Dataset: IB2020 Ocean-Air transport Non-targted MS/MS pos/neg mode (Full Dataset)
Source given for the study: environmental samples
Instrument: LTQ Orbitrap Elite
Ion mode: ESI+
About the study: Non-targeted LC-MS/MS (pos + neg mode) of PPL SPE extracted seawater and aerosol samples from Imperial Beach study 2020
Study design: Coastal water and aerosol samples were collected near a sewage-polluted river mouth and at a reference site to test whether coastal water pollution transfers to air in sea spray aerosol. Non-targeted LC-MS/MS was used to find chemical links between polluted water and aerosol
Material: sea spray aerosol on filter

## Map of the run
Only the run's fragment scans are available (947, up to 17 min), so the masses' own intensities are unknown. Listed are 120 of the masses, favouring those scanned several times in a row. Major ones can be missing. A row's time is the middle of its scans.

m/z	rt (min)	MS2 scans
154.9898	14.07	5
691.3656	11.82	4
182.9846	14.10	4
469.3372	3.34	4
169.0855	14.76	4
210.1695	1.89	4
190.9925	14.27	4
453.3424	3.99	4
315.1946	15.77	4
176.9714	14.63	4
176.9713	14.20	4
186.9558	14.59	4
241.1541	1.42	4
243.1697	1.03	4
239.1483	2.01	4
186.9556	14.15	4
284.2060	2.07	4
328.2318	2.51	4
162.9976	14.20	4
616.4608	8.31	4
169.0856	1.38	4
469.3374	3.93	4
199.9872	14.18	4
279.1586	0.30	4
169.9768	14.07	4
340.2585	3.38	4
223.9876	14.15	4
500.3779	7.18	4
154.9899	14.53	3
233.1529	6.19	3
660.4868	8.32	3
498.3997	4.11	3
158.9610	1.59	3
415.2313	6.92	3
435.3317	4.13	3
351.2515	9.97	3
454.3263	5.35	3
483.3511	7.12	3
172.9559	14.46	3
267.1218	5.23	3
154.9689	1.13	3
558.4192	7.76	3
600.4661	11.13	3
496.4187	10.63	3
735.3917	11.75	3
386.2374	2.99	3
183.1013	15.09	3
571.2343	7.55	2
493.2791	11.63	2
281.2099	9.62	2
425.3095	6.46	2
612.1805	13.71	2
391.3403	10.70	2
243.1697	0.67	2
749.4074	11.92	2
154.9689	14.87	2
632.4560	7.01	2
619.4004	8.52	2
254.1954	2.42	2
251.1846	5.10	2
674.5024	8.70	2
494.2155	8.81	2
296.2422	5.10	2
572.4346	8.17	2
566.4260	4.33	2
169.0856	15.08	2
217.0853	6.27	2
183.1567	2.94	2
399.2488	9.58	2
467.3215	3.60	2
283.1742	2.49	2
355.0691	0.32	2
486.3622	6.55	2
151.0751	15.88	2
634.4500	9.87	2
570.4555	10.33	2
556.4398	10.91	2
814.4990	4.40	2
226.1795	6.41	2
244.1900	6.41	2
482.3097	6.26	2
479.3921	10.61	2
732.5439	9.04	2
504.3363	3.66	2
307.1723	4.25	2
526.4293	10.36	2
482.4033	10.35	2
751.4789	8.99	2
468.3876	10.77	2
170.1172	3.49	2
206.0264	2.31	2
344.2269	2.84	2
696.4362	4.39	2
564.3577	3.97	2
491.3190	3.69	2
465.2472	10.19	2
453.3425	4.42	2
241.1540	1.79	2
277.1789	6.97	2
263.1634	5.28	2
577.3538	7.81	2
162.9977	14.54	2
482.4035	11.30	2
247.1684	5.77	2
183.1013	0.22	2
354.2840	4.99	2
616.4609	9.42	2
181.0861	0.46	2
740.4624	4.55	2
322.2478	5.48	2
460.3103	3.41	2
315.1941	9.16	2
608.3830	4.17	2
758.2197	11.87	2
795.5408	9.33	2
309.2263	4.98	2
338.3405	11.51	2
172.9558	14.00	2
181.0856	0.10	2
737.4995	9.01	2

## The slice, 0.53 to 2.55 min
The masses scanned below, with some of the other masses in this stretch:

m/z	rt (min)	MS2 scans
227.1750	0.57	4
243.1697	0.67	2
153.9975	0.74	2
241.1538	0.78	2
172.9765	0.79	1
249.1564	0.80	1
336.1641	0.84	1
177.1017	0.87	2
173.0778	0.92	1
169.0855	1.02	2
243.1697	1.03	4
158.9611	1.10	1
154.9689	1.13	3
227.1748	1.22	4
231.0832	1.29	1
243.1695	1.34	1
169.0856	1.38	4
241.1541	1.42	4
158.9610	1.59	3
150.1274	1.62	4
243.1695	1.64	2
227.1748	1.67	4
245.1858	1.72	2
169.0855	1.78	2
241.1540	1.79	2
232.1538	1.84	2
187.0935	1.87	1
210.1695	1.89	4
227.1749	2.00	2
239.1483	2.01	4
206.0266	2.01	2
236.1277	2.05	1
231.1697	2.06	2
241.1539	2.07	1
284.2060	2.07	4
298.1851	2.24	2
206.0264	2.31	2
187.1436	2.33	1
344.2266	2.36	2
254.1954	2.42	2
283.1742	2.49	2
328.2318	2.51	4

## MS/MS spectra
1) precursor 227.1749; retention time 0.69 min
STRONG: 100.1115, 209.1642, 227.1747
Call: Neutral losses: H2O to 209.1642. [M+H]+ of C12H22N2O2; best candidate, uncertain: 1,8-diazacyclotetradecane-2,7-dione, O=C1CCCCC(=O)NCCCCCCN1. (p = 0.65).
Structure candidates for C12H22N2O2 [M+H]+, most likely first: 0.65 1,8-diazacyclotetradecane-2,7-dione, O=C1CCCCC(=O)NCCCCCCN1; 0.35 none of these

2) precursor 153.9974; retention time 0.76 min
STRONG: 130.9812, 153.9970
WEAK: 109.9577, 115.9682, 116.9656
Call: Likely inorganic or metal-containing ion. (p = 0.80)

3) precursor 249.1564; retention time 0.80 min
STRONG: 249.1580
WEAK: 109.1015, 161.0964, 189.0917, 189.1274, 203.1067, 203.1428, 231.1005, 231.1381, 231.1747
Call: No formula scored well. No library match.

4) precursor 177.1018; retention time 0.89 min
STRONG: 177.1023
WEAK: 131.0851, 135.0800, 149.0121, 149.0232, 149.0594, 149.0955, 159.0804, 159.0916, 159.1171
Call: Neutral losses: H2O to 159.0916. Ion formula probably C10H13N2O+.

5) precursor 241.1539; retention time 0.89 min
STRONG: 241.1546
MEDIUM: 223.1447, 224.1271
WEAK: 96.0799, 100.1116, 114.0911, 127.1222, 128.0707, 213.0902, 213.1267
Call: Neutral losses: NH3 to 224.1271. Assigned ions: 224.1271 C12H18NO3+, 128.0707 C6H10NO2+, 127.1222 C7H15N2+, 114.0911 C6H12NO+, 100.1116 C6H14N+, 96.0799 C6H10N+. Ion formula probably C12H21N2O3+. (p = 0.88)

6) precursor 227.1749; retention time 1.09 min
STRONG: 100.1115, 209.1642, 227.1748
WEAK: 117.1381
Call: Neutral losses: H2O to 209.1642. Assigned product ions: 209.1642 C12H21N2O+, 100.1115 C6H14N+. [M+H]+ of C12H22N2O2; best candidate, uncertain: 1,8-diazacyclotetradecane-2,7-dione, O=C1CCCCC(=O)NCCCCCCN1. (p = 0.65).
Structure candidates for C12H22N2O2 [M+H]+, most likely first: 0.65 1,8-diazacyclotetradecane-2,7-dione, O=C1CCCCC(=O)NCCCCCCN1; 0.35 none of these

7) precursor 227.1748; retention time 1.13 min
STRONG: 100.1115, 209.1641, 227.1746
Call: Neutral losses: H2O to 209.1641. [M+H]+ of C12H22N2O2; best candidate, uncertain: 1,8-diazacyclotetradecane-2,7-dione, O=C1CCCCC(=O)NCCCCCCN1. (p = 0.65).
Structure candidates for C12H22N2O2 [M+H]+, most likely first: 0.65 1,8-diazacyclotetradecane-2,7-dione, O=C1CCCCC(=O)NCCCCCCN1; 0.35 none of these

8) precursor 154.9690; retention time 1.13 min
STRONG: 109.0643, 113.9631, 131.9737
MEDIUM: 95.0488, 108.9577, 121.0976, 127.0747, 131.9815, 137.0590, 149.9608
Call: Likely inorganic or metal-containing ion. (p = 0.80)

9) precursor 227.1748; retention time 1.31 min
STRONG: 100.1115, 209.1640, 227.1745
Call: Neutral losses: H2O to 209.1640. Fragments: 209.1640 C12H21N2O+, 100.1115 C6H14N+. [M+H]+ of C12H22N2O2; best candidate, uncertain: 1,8-diazacyclotetradecane-2,7-dione, O=C1CCCCC(=O)NCCCCCCN1. (p = 0.65).
Structure candidates for C12H22N2O2 [M+H]+, most likely first: 0.65 1,8-diazacyclotetradecane-2,7-dione, O=C1CCCCC(=O)NCCCCCCN1; 0.35 none of these

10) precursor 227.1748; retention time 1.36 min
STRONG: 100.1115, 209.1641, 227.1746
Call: Neutral losses: H2O to 209.1641. [M+H]+ of C12H22N2O2; best candidate, uncertain: 1,8-diazacyclotetradecane-2,7-dione, O=C1CCCCC(=O)NCCCCCCN1. (p = 0.65).
Structure candidates for C12H22N2O2 [M+H]+, most likely first: 0.65 1,8-diazacyclotetradecane-2,7-dione, O=C1CCCCC(=O)NCCCCCCN1; 0.35 none of these

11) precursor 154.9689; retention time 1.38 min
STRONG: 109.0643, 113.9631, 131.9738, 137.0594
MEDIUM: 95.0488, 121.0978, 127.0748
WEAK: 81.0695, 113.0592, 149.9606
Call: Likely inorganic or metal-containing ion. (p = 0.80)

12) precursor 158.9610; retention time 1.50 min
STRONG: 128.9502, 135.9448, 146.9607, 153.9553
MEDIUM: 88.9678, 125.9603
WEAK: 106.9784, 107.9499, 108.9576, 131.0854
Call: Likely inorganic or metal-containing ion. (p = 0.80)

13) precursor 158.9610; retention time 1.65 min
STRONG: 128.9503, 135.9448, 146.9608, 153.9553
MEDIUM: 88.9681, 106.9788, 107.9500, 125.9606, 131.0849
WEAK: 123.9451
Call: Likely inorganic or metal-containing ion. (p = 0.80)

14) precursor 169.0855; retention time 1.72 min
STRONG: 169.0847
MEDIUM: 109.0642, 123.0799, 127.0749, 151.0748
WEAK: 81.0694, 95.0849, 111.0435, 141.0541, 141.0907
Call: Ion C9H13O3+, likely [M+H]+ of C9H12O3; structure open. (p = 0.82).
Structure candidates for C9H12O3 [M+H]+, most likely first: 0.13 3-methyl-2-(3-oxobutyl)-2H-furan-5-one, CC(=O)CCC1OC(=O)C=C1C; 0.04 3,5-dimethyl-5-(2-oxopropyl)furan-2-one, CC(=O)CC1(C)C=C(C)C(=O)O1; 0.03 8-oxaspiro[4.5]decane-7,9-dione, O=C1CC2(CCCC2)CC(=O)O1; 0.80 none of these

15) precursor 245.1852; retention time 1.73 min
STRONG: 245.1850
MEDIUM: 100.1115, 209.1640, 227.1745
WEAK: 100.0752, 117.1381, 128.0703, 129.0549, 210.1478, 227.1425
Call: Ion C12H25N2O3+, likely [M+H]+ of C12H24N2O3; structure open. (p = 0.96).
Structure candidates for C12H24N2O3 [M+H]+, most likely first: 0.22 6-(6-aminohexylamino)-6-oxohexanoic acid, NCCCCCCNC(=O)CCCCC(=O)O (in silico); 0.78 none of these

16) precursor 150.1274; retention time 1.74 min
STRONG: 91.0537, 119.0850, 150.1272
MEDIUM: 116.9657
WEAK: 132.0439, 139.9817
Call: Composition C10H16N+; not identified further. (p = 1.00) Class: Benzene and substituted derivatives.

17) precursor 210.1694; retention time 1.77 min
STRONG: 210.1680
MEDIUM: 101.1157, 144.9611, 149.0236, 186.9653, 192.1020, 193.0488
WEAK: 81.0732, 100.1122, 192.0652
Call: Ion formula probably C9H24NO4+. This ion alone may not settle the call.

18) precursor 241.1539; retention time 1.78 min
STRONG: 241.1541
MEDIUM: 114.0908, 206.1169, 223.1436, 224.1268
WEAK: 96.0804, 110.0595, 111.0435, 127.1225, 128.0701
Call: Peaks explained: 224.1268 C12H18NO3+, 223.1436 C12H19N2O2+, 206.1169 C12H16NO2+, 114.0908 C6H12NO+, 111.0435 C6H7O2+, 110.0595 C6H8NO+. Composition C12H21N2O3+; not identified further. (p = 1.00)

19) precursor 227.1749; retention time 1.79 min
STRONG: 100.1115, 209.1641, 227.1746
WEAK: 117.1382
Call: Neutral losses: H2O to 209.1641. [M+H]+ of C12H22N2O2; best candidate, uncertain: 1,8-diazacyclotetradecane-2,7-dione, O=C1CCCCC(=O)NCCCCCCN1. (p = 0.65).
Structure candidates for C12H22N2O2 [M+H]+, most likely first: 0.65 1,8-diazacyclotetradecane-2,7-dione, O=C1CCCCC(=O)NCCCCCCN1; 0.35 none of these

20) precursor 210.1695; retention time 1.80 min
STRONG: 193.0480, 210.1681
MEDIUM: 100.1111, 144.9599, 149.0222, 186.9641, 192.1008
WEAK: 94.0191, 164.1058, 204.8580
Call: Ion formula probably C9H24NO4+. This ion alone may not settle the call.

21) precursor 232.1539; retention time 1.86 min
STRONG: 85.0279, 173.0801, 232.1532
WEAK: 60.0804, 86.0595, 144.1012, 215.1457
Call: Assigned ions: 173.0801 C8H13O4+, 85.0279 C4H5O2+. Level 3: CAR 4:0 | C11H21NO4 | [M+H]+.

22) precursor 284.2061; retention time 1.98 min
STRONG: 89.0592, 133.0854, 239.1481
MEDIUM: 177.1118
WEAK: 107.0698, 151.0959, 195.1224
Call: Ion C12H30NO6+, likely [M+NH4]+ of C12H26O6; structure open. (p = 0.91). Class: Organooxygen compounds.
Structure candidates for C12H26O6 [M+NH4]+, most likely first: 0.52 3,6,9,12,15-Pentaoxaheptadecan-1-ol, CCOCCOCCOCCOCCOCCO; 0.48 none of these

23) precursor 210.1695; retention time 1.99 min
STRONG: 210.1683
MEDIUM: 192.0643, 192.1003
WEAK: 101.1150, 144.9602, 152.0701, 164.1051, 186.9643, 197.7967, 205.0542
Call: No formula scored well. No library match.

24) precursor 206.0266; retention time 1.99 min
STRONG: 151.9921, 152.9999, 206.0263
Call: Candidate ion formulas, none certain: C10H8NO2S+ 0.81. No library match.

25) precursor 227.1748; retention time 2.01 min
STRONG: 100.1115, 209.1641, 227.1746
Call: Peaks explained: 209.1641 C12H21N2O+, 100.1115 C6H14N+. Composition C12H23N2O2+; not identified further. (p = 1.00)

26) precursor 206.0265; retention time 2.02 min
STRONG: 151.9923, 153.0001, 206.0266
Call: Candidate ion formulas, none certain: C10H8NO2S+ 0.88. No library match.

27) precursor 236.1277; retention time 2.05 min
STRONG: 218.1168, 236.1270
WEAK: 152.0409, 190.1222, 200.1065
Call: Ion C13H18NO3+, likely [M+H]+ of C13H17NO3; structure open. (p = 0.89).
Structure candidates for C13H17NO3 [M+H]+, most likely first: 0.43 O=C1C=C2CC(O)C3CC2(O1)C1CCCCN31; 0.05 O=C1C=C2C=CC(CO)N3CCCCC3C2O1; 0.52 none of these

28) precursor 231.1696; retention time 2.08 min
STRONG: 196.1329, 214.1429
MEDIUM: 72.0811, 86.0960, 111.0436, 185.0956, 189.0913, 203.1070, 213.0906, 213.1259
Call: Neutral losses: NH3 to 214.1429, H2O + NH3 to 196.1329. Composition C11H23N2O3+; not identified further. (p = 0.98). Class: Fatty Acyls. This scan alone may not settle the call.
Structure candidates for C11H22N2O3 [M+H]+, most likely first: 0.12 NC(=O)CCCCC(=O)NCCCCCO (in silico); 0.88 none of these

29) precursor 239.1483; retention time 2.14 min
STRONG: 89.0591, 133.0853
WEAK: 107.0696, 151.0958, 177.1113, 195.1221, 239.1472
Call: Fragments: 133.0853 C6H13O3+, 89.0591 C4H9O2+. Composition C10H23O6+; not identified further. (p = 1.00) Class: Organooxygen compounds. Possibly formed in the source.

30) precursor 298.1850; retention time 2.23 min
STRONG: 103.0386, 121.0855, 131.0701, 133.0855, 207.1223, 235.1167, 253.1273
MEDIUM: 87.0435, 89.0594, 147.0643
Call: Assigned product ions: 207.1223 C9H19O5+, 133.0855 C6H13O3+. Ion C12H28NO7+, likely [M+NH4]+ of C12H24O7; structure open. (p = 0.97). Class: Carboxylic acids and derivatives.
Structure candidates for C12H24O7 [M+NH4]+, most likely first: 0.48 CCOC(=O)COCCOCCOCCOCCO; 0.52 none of these

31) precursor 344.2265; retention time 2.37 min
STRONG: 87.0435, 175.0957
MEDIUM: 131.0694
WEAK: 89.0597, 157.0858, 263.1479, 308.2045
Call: [M+NH4]+ of C14H30O8; best candidate, uncertain: heptaethylene glycol, OCCOCCOCCOCCOCCOCCOCCO. (p = 0.67).
Structure candidates for C14H30O8 [M+NH4]+, most likely first: 0.67 heptaethylene glycol, OCCOCCOCCOCCOCCOCCOCCO; 0.33 none of these

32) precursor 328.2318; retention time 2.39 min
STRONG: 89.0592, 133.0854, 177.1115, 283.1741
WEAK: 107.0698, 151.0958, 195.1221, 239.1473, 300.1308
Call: Neutral losses: C2H7N to 283.1741. [M+NH4]+ of C14H30O7; best candidate, uncertain: CCOCCOCCOCCOCCOCCOCCO. (p = 0.63). Class: Organooxygen compounds.
Structure candidates for C14H30O7 [M+NH4]+, most likely first: 0.63 CCOCCOCCOCCOCCOCCOCCO; 0.37 none of these

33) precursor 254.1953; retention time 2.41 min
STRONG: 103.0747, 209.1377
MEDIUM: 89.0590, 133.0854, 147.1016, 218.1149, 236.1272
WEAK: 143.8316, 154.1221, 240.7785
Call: Neutral losses: C2H7N to 209.1377. Ion C11H28NO5+, likely [M+NH4]+ of C11H24O5; structure open. (p = 0.77). Class: Organooxygen compounds. This scan alone may not settle the call.
Structure candidates for C11H24O5 [M+NH4]+, most likely first: 0.11 1-[2-[2-(2-ethoxyethoxy)ethoxy]ethoxy]-2-methoxyethane, CCOCCOCCOCCOCCOC; 0.89 none of these

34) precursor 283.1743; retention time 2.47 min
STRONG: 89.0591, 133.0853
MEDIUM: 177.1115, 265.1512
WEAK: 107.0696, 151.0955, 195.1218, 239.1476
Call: Assigned product ions: 133.0853 C6H13O3+, 89.0591 C4H9O2+. [M+H]+ of Hexaethylene glycol (C12H26O7); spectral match. C(COCCOCCOCCOCCO)OCCO. Class: Organic oxygen compounds / Organooxygen compounds.

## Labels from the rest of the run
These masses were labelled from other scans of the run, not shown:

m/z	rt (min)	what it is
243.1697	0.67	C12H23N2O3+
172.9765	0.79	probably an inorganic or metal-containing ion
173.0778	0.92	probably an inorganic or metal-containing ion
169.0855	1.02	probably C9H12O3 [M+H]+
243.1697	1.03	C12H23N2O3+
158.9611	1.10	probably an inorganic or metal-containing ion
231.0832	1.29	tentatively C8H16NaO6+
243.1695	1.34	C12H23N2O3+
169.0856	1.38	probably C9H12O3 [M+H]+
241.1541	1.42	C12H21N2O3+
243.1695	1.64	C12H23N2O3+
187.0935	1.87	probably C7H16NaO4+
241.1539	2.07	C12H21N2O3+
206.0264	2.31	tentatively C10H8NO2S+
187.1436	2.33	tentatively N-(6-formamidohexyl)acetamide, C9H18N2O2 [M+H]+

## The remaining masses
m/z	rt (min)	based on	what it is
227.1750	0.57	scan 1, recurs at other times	tentatively 1,8-diazacyclotetradecane-2,7-dione, C12H22N2O2 [M+H]+, usually a lab contaminant (perhaps background, or a peak's tail)
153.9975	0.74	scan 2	probably an inorganic or metal-containing ion
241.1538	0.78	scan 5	tentatively C12H21N2O3+
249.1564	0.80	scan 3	unknown
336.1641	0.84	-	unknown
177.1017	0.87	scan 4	tentatively C10H13N2O+
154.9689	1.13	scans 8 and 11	probably an inorganic or metal-containing ion
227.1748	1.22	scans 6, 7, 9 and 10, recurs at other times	tentatively 1,8-diazacyclotetradecane-2,7-dione, C12H22N2O2 [M+H]+, usually a lab contaminant (perhaps background, or a peak's tail)
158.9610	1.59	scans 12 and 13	probably an inorganic or metal-containing ion
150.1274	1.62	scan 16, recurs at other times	C10H16N+ (perhaps background, or a peak's tail)
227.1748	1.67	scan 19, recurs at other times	tentatively 1,8-diazacyclotetradecane-2,7-dione, C12H22N2O2 [M+H]+, usually a lab contaminant (perhaps background, or a peak's tail)
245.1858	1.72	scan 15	probably C12H24N2O3 [M+H]+
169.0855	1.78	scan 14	probably C9H12O3 [M+H]+
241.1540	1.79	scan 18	C12H21N2O3+
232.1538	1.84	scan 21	CAR 4:0, C11H21NO4 [M+H]+
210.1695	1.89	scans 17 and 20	tentatively C9H24NO4+
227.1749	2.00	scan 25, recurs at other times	C12H23N2O2+ (perhaps background, or a peak's tail)
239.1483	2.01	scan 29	C10H23O6+, in a PEG-type series, so probably a contaminant
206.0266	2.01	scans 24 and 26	unknown
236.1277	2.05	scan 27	probably C13H17NO3 [M+H]+
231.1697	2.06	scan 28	probably C11H23N2O3+
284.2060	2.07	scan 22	probably C12H26O6 [M+NH4]+, in a PEG-type series, so probably a contaminant
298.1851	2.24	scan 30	probably C12H24O7 [M+NH4]+
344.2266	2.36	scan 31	tentatively heptaethylene glycol, C14H30O8 [M+NH4]+, usually a lab contaminant
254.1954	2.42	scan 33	probably C11H24O5 [M+NH4]+
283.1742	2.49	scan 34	putatively Hexaethylene glycol, C12H26O7 [M+H]+, usually a lab contaminant
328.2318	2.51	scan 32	tentatively CCOCCOCCOCCOCCOCCOCCO, C14H30O7 [M+NH4]+, usually a lab contaminant